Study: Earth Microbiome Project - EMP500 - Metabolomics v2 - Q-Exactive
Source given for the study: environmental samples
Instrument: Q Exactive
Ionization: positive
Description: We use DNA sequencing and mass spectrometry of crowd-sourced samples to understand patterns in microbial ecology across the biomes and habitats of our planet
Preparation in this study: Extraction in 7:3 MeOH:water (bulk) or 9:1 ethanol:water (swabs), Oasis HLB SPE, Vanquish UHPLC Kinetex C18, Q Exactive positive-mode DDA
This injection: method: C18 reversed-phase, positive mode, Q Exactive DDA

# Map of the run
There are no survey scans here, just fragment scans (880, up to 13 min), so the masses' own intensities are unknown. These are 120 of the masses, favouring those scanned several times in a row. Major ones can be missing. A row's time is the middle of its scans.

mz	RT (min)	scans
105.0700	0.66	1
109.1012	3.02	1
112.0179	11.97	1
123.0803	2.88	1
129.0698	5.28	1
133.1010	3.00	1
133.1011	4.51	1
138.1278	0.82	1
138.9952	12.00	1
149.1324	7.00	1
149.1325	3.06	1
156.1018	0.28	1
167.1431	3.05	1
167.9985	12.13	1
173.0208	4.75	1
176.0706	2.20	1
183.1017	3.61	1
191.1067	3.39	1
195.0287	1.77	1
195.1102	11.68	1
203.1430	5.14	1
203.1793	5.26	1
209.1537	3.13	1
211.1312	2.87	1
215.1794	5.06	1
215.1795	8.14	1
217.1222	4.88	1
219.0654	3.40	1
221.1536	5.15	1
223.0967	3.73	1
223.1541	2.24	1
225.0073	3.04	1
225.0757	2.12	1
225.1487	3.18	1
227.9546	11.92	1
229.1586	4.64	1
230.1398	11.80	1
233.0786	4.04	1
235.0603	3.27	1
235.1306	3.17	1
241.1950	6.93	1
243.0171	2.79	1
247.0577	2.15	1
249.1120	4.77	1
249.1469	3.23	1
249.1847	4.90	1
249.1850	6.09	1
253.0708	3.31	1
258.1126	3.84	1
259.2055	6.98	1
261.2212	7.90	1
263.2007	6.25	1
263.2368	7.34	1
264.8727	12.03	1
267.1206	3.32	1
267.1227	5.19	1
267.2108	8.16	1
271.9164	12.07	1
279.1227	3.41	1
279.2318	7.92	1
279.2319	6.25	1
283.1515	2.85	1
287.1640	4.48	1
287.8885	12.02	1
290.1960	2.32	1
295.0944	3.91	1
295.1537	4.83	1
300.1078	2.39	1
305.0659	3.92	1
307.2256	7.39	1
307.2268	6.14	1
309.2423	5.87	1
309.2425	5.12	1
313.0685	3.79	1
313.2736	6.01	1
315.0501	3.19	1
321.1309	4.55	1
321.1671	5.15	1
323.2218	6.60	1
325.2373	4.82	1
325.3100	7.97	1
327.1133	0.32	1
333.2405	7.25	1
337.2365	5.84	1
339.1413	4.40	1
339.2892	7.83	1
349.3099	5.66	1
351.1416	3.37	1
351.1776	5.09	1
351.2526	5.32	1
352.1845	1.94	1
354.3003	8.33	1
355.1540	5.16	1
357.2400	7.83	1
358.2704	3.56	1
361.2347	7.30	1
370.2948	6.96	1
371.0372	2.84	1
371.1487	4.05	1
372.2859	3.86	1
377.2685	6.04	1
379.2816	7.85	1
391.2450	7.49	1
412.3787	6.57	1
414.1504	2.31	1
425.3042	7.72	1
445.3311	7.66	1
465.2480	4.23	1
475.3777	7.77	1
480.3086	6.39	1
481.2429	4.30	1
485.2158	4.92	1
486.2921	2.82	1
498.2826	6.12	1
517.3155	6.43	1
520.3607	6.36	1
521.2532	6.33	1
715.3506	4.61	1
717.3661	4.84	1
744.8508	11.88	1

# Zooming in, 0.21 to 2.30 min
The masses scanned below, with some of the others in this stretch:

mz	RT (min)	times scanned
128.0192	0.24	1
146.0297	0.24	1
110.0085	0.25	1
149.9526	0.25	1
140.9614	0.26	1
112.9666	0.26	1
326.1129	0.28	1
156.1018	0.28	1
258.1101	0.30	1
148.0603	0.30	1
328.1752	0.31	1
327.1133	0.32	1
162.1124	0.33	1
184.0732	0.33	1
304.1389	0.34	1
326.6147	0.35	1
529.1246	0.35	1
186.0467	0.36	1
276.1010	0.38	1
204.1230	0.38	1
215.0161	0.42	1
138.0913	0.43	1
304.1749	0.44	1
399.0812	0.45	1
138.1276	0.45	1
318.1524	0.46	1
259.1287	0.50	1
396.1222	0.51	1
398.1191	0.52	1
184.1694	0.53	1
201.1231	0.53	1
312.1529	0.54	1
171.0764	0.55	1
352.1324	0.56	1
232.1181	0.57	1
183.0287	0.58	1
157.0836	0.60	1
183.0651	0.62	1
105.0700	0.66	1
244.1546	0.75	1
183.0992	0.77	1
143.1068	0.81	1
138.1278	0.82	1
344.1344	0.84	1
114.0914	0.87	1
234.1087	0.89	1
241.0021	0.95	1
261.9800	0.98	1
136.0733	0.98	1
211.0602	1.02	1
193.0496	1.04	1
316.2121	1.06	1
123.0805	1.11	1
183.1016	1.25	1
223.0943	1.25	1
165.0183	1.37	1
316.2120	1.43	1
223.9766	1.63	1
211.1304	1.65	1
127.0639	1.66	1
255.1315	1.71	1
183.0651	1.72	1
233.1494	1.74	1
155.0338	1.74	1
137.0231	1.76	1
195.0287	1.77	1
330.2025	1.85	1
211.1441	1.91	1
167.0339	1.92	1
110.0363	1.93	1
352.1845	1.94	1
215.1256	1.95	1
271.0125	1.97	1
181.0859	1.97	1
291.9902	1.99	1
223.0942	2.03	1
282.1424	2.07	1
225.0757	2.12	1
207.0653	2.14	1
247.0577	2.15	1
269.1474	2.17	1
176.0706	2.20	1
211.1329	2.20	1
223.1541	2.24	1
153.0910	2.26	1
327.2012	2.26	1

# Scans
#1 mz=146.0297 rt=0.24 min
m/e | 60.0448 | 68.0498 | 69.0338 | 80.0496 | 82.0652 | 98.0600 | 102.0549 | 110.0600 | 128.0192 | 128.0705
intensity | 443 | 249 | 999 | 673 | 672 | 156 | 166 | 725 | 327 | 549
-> Probably not a sample metabolite as such: magnesium adduct ion, MgC3H8NO4+. A better scan would help confirm this. Estimated probability 0.94.

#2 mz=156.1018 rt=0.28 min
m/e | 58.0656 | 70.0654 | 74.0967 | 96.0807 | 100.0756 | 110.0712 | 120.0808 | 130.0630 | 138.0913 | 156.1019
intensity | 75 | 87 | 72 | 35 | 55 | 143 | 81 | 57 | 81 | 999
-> Composition C8H14NO2+; not identified further. Estimated probability 1.00.
Possible structures (probability): swainsonine, OC1CN2CCCC(O)C2C1O as [M+H-H2O]+, p=0.36; Hyacinthacine A2, OCC1C(O)C(O)C2CCCN12 as [M+H-H2O]+, p=0.05; Retronecine, OCC1=CCN2CCC(O)C12 as [M+H]+, p=0.04; 1,2,3,5,6,7,8,8a-octahydroindolizine-6,7,8-triol, OC1CN2CCCC2C(O)C1O as [M+H-H2O]+, p=0.03; none of these, p=0.52
Peaks: 156.1019 precursor; 138.0913 C8H12NO+ loss of H2O; 120.0808 C8H10N+ loss of 2 H2O; 100.0756 C5H10NO+ loss of C3H4O; 96.0807 C6H10N+ loss of C2H4O2; 74.0967 C4H12N+ loss of C4H2O2; 70.0654 C4H8N+ loss of C4H6O2; 58.0656 C3H8N+ loss of C5H6O2

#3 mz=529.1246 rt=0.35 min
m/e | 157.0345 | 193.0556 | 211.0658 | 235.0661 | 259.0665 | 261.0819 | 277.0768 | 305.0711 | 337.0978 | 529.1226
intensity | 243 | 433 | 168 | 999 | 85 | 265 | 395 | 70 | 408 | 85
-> Tentative formulas, best first: C23H26N2NaO9S+, score 0.44.

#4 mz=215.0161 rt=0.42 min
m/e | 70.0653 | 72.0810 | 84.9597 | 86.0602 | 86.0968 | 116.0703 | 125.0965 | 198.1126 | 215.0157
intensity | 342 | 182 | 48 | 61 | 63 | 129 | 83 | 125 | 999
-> No confident match or formula.

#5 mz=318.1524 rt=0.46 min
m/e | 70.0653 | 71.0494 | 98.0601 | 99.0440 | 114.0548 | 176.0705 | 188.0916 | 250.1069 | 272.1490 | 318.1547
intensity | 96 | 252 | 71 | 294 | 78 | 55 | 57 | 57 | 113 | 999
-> By mass alone: 114.0548 C5H8NO2+, 99.0440 C5H7O2+, 98.0601 C5H8NO+, 71.0494 C4H7O+, 70.0653 C4H8N+. Often a marker: 70.0653 (proline immonium); isomers are possible.

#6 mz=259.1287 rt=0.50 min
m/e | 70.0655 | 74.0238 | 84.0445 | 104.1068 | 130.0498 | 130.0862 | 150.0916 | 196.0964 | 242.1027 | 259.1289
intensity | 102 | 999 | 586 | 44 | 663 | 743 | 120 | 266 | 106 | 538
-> Likely formula C11H18N2O5 ([M+H]+, ion C11H19N2O5+). Estimated probability 0.90. Likely class: Carboxylic acids and derivatives.
Possible structures for C11H18N2O5 [M+H]+ (probability): C=C(C)CC(NC(=O)CCC(N)C(=O)O)C(=O)O (in silico), p=0.12; none of these, p=0.88
Peaks: 259.1289 precursor; 242.1027 C11H16NO5+ loss of NH3; 196.0964 C10H14NO3+ loss of CH5NO2; 150.0916 C9H12NO+; 130.0862 C6H12NO2+; 130.0498 C5H8NO3+; 104.1068 C5H14NO+; 84.0445 C4H6NO+; 74.0238 C2H4NO2+; 70.0655 C4H8N+

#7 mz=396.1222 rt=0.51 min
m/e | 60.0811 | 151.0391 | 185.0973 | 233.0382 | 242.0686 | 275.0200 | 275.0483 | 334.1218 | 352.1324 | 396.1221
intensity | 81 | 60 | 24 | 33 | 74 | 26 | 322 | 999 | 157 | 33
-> Tentative formulas, best first: C17H22N3O6S+, score 0.88. If right, neutral C17H21N3O6S, [M+H]+. If C17H22N3O6S+: assigned product ions: 352.1324 C16H22N3O4S+, 334.1218 C16H20N3O3S+, 275.0483 C13H11N2O3S+, 242.0686 C7H16NO6S+, 151.0391 C8H7O3+, 60.0811 C3H10N+. Precursor loses CO2 to 352.1324.

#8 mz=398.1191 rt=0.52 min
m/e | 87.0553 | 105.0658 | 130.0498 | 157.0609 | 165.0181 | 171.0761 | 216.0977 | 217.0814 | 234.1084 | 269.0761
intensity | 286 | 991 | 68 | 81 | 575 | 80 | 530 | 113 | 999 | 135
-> C16H20N3O9+ fits the precursor's mass; [M+H]+ of C16H19N3O9. Structure not assigned.
Peaks: 269.0761 C11H13N2O6+; 234.1084 C8H16N3O5+; 217.0814 C8H13N2O5+; 216.0977 C8H14N3O4+; 171.0761 C7H11N2O3+; 165.0181 C8H5O4+; 157.0609 C6H9N2O3+; 130.0498 C5H8NO3+; 105.0658 C3H9N2O2+; 87.0553 C3H7N2O+

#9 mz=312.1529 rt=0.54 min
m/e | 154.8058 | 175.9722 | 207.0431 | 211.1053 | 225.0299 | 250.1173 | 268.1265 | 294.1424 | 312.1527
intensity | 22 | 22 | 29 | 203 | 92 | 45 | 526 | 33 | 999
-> Likely formula C12H23N3O5 ([M+Na]+, ion C12H23N3NaO5+). Estimated probability 0.97.
Peaks: 312.1527 precursor; 294.1424 C12H21N3NaO4+ loss of H2O; 268.1265 C10H19N3NaO4+ loss of C2H4O; 211.1053 C8H16N2NaO3+

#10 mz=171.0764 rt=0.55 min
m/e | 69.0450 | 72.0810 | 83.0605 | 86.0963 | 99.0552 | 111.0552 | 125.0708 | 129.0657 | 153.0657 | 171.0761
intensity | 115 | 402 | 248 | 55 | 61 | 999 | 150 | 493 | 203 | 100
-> Composition C7H11N2O3+; not identified further. Estimated probability 0.99.
Peaks: 171.0761 precursor; 153.0657 C7H9N2O2+ loss of H2O; 129.0657 C5H9N2O2+ loss of C2H2O; 125.0708 C6H9N2O+ loss of CH2O2; 111.0552 C5H7N2O+ loss of C2H4O2; 99.0552 C4H7N2O+ loss of C3H4O2; 83.0605 C4H7N2+ loss of C3H4O3; 72.0810 C4H10N+ loss of C3HNO3; 69.0450 C3H5N2+

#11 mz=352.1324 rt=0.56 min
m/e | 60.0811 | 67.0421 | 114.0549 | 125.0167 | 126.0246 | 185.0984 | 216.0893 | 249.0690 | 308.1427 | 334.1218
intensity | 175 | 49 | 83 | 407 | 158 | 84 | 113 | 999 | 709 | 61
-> Best ion formula, uncertain: C16H22N3O4S+. Estimated probability 0.59.
Peaks: 334.1218 C16H20N3O3S+ loss of H2O; 308.1427 C15H22N3O2S+ loss of CO2; 249.0690 C12H13N2O2S+; 216.0893 C12H12N2O2+•; 126.0246 C5H6N2S+•; 125.0167 C5H5N2S+; 114.0549 C5H8NO2+; 60.0811 C3H10N+

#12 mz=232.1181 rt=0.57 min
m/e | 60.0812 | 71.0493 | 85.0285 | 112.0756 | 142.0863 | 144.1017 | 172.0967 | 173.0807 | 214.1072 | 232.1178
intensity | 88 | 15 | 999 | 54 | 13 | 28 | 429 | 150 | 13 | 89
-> Best ion formula, uncertain: C10H18NO5+. This ion alone may not settle the call. Estimated probability 0.71.
Peaks: 232.1178 precursor; 173.0807 C8H13O4+ loss of C2H5NO; 172.0967 C8H14NO3+ loss of C2H4O2; 85.0285 C4H5O2+

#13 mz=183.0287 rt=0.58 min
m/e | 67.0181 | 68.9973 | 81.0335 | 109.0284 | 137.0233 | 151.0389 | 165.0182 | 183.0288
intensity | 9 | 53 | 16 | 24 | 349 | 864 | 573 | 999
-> Composition C8H7O5+; not identified further. Estimated probability 1.00.
Peaks: 183.0288 precursor; 165.0182 C8H5O4+ loss of H2O; 137.0233 C7H5O3+ loss of CH2O2; 68.9973 C3HO2+

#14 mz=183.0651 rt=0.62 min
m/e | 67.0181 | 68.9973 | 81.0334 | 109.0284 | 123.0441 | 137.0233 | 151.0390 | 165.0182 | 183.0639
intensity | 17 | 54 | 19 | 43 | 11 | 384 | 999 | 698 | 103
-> [M+H]+ of C9H10O4; best candidate, uncertain: Methyl Orsellinate, COC(=O)c1c(C)cc(O)cc1O. Estimated probability 0.64. Likely class: Benzene and substituted derivatives.
Possible structures for C9H10O4 [M+H]+ (probability): Methyl Orsellinate, COC(=O)c1c(C)cc(O)cc1O, p=0.64; none of these, p=0.36
Peaks: 183.0639 precursor; 151.0390 C8H7O3+ loss of CH4O; 137.0233 C7H5O3+ loss of C2H6O; 109.0284 C6H5O2+ loss of C3H6O2; 68.9973 C3HO2+

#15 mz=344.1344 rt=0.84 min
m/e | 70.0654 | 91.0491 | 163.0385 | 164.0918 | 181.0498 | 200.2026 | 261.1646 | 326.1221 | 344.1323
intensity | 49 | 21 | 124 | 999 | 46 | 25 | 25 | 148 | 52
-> Best ion formula, uncertain: C15H22NO8+. Estimated probability 0.87.
Peaks: 344.1323 precursor; 181.0498 C9H9O4+; 164.0918 C6H14NO4+; 163.0385 C9H7O3+; 70.0654 C4H8N+

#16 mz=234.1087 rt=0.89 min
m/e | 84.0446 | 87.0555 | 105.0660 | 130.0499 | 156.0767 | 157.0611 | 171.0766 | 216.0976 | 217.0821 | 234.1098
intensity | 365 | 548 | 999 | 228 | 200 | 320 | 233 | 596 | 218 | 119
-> Likely formula C8H15N3O5 ([M+H]+, ion C8H16N3O5+). Estimated probability 1.00. Likely class: Carboxylic acids and derivatives.
Possible structures for C8H15N3O5 [M+H]+ (probability): NC(CCC(=O)NNCCC(=O)O)C(=O)O (in silico), p=0.09; Serinyl-Gamma-glutamate, NC(CCC(=O)NC(=O)C(N)CO)C(=O)O, p=0.08; NCC(NC(=O)CCC(N)C(=O)O)C(=O)O, p=0.03; none of these, p=0.80
Peaks: 234.1098 precursor; 217.0821 C8H13N2O5+ loss of NH3; 216.0976 C8H14N3O4+ loss of H2O; 171.0766 C7H11N2O3+ loss of CH5NO2; 157.0611 C6H9N2O3+ loss of C2H7NO2; 156.0767 C6H10N3O2+ loss of C2H6O3; 130.0499 C5H8NO3+; 105.0660 C3H9N2O2+; 87.0555 C3H7N2O+; 84.0446 C4H6NO+

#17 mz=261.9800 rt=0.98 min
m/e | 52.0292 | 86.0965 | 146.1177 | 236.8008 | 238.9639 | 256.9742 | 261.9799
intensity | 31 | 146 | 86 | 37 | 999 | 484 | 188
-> Reads as inorganic or metal-containing ion. Estimated probability 0.65.

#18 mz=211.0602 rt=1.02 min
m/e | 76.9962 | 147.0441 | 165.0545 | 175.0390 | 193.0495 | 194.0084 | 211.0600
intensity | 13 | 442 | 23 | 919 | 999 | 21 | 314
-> Likely 2,4-diacetylphloroglucinol, CC(=O)c1c(O)cc(O)c(C(C)=O)c1O (C10H10O5, [M+H]+). Estimated probability 0.82. Likely class: Organooxygen compounds.
Possible structures for C10H10O5 [M+H]+ (probability): 2,4-diacetylphloroglucinol, CC(=O)c1c(O)cc(O)c(C(C)=O)c1O, p=0.82; none of these, p=0.18
Peaks: 211.0600 precursor; 193.0495 C10H9O4+ loss of H2O; 175.0390 C10H7O3+ loss of 2 H2O; 147.0441 C9H7O2+ loss of CH2O2 + H2O

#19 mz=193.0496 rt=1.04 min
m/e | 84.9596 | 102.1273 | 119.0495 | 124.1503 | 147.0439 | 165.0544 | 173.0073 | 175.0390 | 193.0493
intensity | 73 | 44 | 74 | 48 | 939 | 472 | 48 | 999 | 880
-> Elutes with scan 18, and the two masses fit one molecule, C10H10O5, as [M+H]+ there and [M+H-H2O]+ here. The ion is then C10H9O4+.
Peaks: 193.0493 precursor; 175.0390 C10H7O3+ loss of H2O; 165.0544 C9H9O3+ loss of CO; 147.0439 C9H7O2+ loss of CH2O2; 119.0495 C8H7O+ loss of C2H2O3

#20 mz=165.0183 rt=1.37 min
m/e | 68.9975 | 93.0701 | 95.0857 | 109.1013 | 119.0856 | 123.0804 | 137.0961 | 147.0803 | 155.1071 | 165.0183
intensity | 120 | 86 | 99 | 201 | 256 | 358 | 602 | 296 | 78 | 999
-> Unknown.

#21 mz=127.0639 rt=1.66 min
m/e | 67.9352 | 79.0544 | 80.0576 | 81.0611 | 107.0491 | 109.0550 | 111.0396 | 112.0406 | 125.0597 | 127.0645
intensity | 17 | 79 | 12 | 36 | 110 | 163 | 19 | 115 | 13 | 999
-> By mass alone: 79.0544 C6H7+.

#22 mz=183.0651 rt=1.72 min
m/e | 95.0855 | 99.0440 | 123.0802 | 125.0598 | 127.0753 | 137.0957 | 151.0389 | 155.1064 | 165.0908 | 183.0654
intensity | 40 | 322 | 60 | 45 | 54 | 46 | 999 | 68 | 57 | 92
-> Likely formula C9H10O4 ([M+H]+, ion C9H11O4+). Estimated probability 0.96.
Peaks: 183.0654 precursor; 151.0389 C8H7O3+ loss of CH4O; 127.0753 C7H11O2+ loss of C2O2; 125.0598 C7H9O2+ loss of C2H2O2; 99.0440 C5H7O2+ loss of C4H4O2; 95.0855 C7H11+ loss of C2O4

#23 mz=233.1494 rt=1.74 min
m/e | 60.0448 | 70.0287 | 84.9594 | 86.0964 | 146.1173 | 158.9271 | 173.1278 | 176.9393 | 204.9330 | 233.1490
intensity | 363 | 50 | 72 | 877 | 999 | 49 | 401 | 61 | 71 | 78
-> Likely formula C10H20N2O4 ([M+H]+, ion C10H21N2O4+). Estimated probability 0.97. Likely class: Carboxylic acids and derivatives.
Possible structures for C10H20N2O4 [M+H]+ (probability): CCC(C)C(NC(=O)C(N)CO)C(=O)OC (in silico), p=0.12; none of these, p=0.88
Peaks: 233.1490 precursor; 173.1278 C8H17N2O2+ loss of C2H4O2; 146.1173 C7H16NO2+ loss of C3H5NO2; 86.0964 C5H12N+; 70.0287 C3H4NO+; 60.0448 C2H6NO+

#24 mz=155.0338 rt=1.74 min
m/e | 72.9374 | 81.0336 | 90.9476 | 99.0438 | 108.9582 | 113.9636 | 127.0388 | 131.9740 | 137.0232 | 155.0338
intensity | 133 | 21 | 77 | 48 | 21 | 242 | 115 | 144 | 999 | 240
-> Putatively 2,5-dihydroxybenzoic acid (C7H6O4, [M+H]+): O=C(O)c1cc(O)ccc1O.
Peaks: 155.0338 precursor; 137.0232 C7H5O3+ loss of H2O; 127.0388 C6H7O3+ loss of CO; 81.0336 C5H5O+ loss of C2H2O3

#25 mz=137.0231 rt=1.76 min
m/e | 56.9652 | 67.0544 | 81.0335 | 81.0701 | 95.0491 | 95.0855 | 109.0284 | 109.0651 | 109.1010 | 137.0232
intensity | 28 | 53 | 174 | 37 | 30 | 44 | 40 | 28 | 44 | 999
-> Composition C7H5O3+; not identified further.

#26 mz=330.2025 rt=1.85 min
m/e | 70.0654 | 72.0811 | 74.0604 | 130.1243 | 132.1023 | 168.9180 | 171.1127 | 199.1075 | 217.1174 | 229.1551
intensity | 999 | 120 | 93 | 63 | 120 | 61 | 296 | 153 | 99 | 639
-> Likely formula C15H27N3O5 ([M+H]+, ion C15H28N3O5+). Estimated probability 0.98. Likely class: Carboxylic acids and derivatives.
Possible structures for C15H27N3O5 [M+H]+ (probability): Thr-Pro-Ile, CCC(C)C(NC(=O)C1CCCN1C(=O)C(N)C(C)O)C(=O)O, p=0.27; Thr-Pro-Leu, CC(C)CC(NC(=O)C1CCCN1C(=O)C(N)C(C)O)C(=O)O, p=0.15; none of these, p=0.58
Peaks: 229.1551 C11H21N2O3+; 217.1174 C9H17N2O4+; 199.1075 C9H15N2O3+; 171.1127 C8H15N2O2+; 132.1023 C6H14NO2+; 74.0604 C3H8NO+; 72.0811 C4H10N+; 70.0654 C4H8N+

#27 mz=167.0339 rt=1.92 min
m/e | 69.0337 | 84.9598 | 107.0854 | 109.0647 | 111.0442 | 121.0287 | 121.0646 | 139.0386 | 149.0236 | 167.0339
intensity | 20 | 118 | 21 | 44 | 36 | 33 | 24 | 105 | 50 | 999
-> Composition C8H7O4+; not identified further.

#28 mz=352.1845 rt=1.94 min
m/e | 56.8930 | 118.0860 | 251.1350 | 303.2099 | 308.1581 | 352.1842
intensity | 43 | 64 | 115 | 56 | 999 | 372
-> Best ion formula, uncertain: C15H27N3NaO5+. Estimated probability 0.76. Likely class: Carboxylic acids and derivatives.
Possible structures for C15H27N3O5 [M+Na]+ (probability): Thr-Pro-Leu, CC(C)CC(NC(=O)C1CCCN1C(=O)C(N)C(C)O)C(=O)O, p=0.07; Thr-Pro-Ile, CCC(C)C(NC(=O)C1CCCN1C(=O)C(N)C(C)O)C(=O)O, p=0.04; none of these, p=0.89
Peaks: 352.1842 precursor; 308.1581 C13H23N3NaO4+ loss of C2H4O; 118.0860 C5H12NO2+

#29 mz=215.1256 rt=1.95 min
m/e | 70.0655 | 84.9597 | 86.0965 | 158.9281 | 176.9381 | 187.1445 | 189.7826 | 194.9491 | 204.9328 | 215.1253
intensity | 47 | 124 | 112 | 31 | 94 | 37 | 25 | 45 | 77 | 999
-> Reads as inorganic or metal-containing ion. A better scan would help confirm this. Estimated probability 0.78.

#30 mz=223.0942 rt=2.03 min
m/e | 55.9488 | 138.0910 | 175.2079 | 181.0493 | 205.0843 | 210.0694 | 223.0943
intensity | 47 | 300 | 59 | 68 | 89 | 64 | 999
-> Likely formula C10H16O4 ([M+Na]+, ion C10H16NaO4+).

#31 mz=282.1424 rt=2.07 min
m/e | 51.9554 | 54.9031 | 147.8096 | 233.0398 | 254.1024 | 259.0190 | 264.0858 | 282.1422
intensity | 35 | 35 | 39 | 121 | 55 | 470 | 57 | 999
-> Best ion formula, uncertain: C11H21N3NaO4+. This ion alone may not settle the call.

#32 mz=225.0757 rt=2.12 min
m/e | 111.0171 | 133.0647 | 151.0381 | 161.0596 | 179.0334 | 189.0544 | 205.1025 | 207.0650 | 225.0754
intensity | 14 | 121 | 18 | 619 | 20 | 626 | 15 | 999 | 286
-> Likely formula C11H12O5 ([M+H]+, ion C11H13O5+). Estimated probability 0.96.
Peaks: 225.0754 precursor; 207.0650 C11H11O4+ loss of H2O; 189.0544 C11H9O3+ loss of 2 H2O; 161.0596 C10H9O2+ loss of CH2O2 + H2O; 133.0647 C9H9O+ loss of C2H4O4

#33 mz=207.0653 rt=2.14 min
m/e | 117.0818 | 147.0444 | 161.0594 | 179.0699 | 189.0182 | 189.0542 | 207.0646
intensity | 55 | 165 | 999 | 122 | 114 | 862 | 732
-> Appears at about the same time as scan 32, and the two masses fit one molecule, C11H12O5, as [M+H]+ there and [M+H-H2O]+ here. So this ion is probably C11H11O4+.
Peaks: 207.0646 precursor; 189.0542 C11H9O3+ loss of H2O; 179.0699 C10H11O3+ loss of CO; 161.0594 C10H9O2+ loss of CH2O2; 147.0444 C9H7O2+ loss of C2H4O2

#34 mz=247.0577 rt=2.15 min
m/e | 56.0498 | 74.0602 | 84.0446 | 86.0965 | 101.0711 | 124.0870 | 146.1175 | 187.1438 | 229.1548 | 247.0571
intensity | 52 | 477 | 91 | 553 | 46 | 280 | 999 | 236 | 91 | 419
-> Comes out with scan 32, and together they fit one molecule, C11H12O5, as [M+H]+ there and [M+Na]+ here. Without that clue: By mass alone: 124.0870 C6H10N3+, 86.0965 C5H12N+, 84.0446 C4H6NO+, 74.0602 C3H8NO+, 56.0498 C3H6N+. Often a marker: 86.0965 (leucine or isoleucine immonium); isomers are possible.

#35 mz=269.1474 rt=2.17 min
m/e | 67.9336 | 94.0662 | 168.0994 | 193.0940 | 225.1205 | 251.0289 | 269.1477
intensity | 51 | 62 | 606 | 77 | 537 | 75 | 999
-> Likely formula C11H22N2O4 ([M+Na]+, ion C11H22N2NaO4+). Estimated probability 0.77. Likely class: Carboxylic acids and derivatives.
Peaks: 269.1477 precursor; 225.1205 C9H18N2NaO3+ loss of C2H4O; 193.0940 C8H14N2NaO2+ loss of C3H8O2; 168.0994 C7H15NNaO2+

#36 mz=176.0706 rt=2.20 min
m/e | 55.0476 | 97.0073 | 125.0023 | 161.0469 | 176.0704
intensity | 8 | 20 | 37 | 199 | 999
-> Likely formula C10H9NO2 ([M+H]+, ion C10H10NO2+). Estimated probability 0.88.
Peaks: 176.0704 precursor; 161.0469 C9H7NO2+•

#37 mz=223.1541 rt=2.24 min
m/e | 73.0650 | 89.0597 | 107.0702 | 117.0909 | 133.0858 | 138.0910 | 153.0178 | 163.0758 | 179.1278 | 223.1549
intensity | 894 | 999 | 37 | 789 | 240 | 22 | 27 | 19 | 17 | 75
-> Likely 3,6,9,12-Tetraoxatetradecan-1-ol, CCOCCOCCOCCOCCO (C10H22O5, [M+H]+). Estimated probability 0.80. Likely class: Organooxygen compounds.
Possible structures for C10H22O5 [M+H]+ (probability): 3,6,9,12-Tetraoxatetradecan-1-ol, CCOCCOCCOCCOCCO, p=0.80; none of these, p=0.20
Peaks: 223.1549 precursor; 133.0858 C6H13O3+ loss of C4H10O2; 117.0909 C6H13O2+ from *CCOCCOCC; 89.0597 C4H9O2+; 73.0650 C4H9O+ from *CCOCC

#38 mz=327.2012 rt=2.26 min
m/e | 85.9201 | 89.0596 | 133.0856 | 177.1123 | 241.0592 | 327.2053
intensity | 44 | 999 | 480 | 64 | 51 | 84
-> [M+H]+ of C14H30O8: heptaethylene glycol, OCCOCCOCCOCCOCCOCCOCCO. Estimated probability 0.97. Likely class: Organooxygen compounds.
Possible structures for C14H30O8 [M+H]+ (probability): heptaethylene glycol, OCCOCCOCCOCCOCCOCCOCCO, p=0.97; none of these, p=0.03
Peaks: 177.1123 C8H17O4+ from *CCOCCOCCOCCO; 133.0856 C6H13O3+ from *CCOCCOCCO; 89.0596 C4H9O2+ from *CCOCCO

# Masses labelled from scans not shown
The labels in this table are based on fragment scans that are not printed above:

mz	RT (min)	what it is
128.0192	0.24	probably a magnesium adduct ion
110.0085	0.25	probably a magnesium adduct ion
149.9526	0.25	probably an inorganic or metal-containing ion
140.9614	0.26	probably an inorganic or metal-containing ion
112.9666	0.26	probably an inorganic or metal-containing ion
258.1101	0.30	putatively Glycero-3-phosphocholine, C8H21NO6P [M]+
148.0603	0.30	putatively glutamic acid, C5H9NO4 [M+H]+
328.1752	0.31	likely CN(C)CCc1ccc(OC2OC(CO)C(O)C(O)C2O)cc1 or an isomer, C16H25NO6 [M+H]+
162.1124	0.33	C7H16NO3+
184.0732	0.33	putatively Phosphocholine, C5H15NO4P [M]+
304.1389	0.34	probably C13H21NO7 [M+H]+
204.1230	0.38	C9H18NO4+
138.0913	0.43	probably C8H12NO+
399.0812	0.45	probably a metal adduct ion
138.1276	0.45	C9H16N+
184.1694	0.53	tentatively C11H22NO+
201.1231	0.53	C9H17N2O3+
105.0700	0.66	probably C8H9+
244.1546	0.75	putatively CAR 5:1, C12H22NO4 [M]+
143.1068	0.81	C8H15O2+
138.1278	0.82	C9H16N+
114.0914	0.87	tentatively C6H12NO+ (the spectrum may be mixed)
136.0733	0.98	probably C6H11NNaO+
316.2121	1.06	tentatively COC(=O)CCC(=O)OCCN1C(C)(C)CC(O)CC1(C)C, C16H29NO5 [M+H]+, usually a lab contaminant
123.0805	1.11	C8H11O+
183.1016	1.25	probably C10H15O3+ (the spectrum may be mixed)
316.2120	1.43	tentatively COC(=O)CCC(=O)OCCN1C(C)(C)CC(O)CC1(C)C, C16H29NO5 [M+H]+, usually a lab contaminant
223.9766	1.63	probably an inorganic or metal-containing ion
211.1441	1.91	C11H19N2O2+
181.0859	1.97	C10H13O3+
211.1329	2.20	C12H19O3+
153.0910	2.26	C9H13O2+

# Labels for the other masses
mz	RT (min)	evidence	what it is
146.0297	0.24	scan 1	probably a magnesium adduct ion
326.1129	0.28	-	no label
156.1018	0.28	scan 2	C8H14NO2+
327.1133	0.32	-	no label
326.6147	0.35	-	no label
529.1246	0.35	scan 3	no label
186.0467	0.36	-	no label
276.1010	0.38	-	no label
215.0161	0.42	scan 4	no label
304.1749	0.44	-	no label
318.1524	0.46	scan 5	no label
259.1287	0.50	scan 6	probably C11H18N2O5 [M+H]+
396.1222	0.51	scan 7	no label
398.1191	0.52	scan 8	probably C16H19N3O9 [M+H]+
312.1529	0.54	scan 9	probably C12H23N3O5 [M+Na]+
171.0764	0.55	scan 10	C7H11N2O3+
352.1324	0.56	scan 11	tentatively C16H22N3O4S+
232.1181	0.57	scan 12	tentatively C10H18NO5+
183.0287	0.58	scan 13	C8H7O5+
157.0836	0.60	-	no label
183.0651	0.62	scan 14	tentatively Methyl Orsellinate, C9H10O4 [M+H]+
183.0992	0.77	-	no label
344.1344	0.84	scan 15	tentatively C15H22NO8+
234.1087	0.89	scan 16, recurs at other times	probably C8H15N3O5 [M+H]+ (perhaps background, or a peak's tail)
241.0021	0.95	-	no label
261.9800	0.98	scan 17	probably an inorganic or metal-containing ion
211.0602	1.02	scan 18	likely 2,4-diacetylphloroglucinol, C10H10O5 [M+H]+
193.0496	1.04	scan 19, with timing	probably [M+H-H2O]+ of the molecule that gives 211.0602 (likely 2,4-diacetylphloroglucinol)
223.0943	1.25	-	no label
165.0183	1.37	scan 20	no label
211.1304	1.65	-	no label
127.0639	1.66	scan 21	no label
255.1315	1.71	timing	probably [M+Na]+ of the molecule that gives 233.1494 (C10H20N2O4)
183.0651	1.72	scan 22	probably C9H10O4 [M+H]+
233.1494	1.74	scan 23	probably C10H20N2O4 [M+H]+
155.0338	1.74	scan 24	putatively 2,5-dihydroxybenzoic acid, C7H6O4 [M+H]+
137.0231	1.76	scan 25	probably C7H5O3+
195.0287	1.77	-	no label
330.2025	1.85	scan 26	probably C15H27N3O5 [M+H]+
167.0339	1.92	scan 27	probably C8H7O4+
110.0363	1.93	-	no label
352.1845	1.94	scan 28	tentatively C15H27N3NaO5+
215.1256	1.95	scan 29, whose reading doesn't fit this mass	no label
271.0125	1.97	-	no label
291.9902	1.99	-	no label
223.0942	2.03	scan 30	probably C10H16O4 [M+Na]+
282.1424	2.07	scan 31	tentatively C11H21N3NaO4+
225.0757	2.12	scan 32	probably C11H12O5 [M+H]+
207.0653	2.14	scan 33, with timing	probably [M+H-H2O]+ of the molecule that gives 225.0757 (C11H12O5)
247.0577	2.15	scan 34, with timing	probably [M+Na]+ of the molecule that gives 225.0757 (C11H12O5)
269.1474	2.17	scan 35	probably C11H22N2O4 [M+Na]+
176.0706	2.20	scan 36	probably C10H9NO2 [M+H]+
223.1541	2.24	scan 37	likely 3,6,9,12-Tetraoxatetradecan-1-ol, C10H22O5 [M+H]+, usually a lab contaminant
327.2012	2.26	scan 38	heptaethylene glycol, C14H30O8 [M+H]+, usually a lab contaminant

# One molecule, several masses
- At 1.02 min, 2 masses probably come from one molecule, likely 2,4-diacetylphloroglucinol (C10H10O5): 211.0602 [M+H]+ and 193.0496 [M+H-H2O]+.
- At 1.74 min, 2 masses probably come from one molecule, C10H20N2O4: 233.1494 [M+H]+ and 255.1315 [M+Na]+.
- At 2.12 min, 3 masses probably come from one molecule, C11H12O5: 225.0757 [M+H]+, 247.0577 [M+Na]+ and 207.0653 [M+H-H2O]+.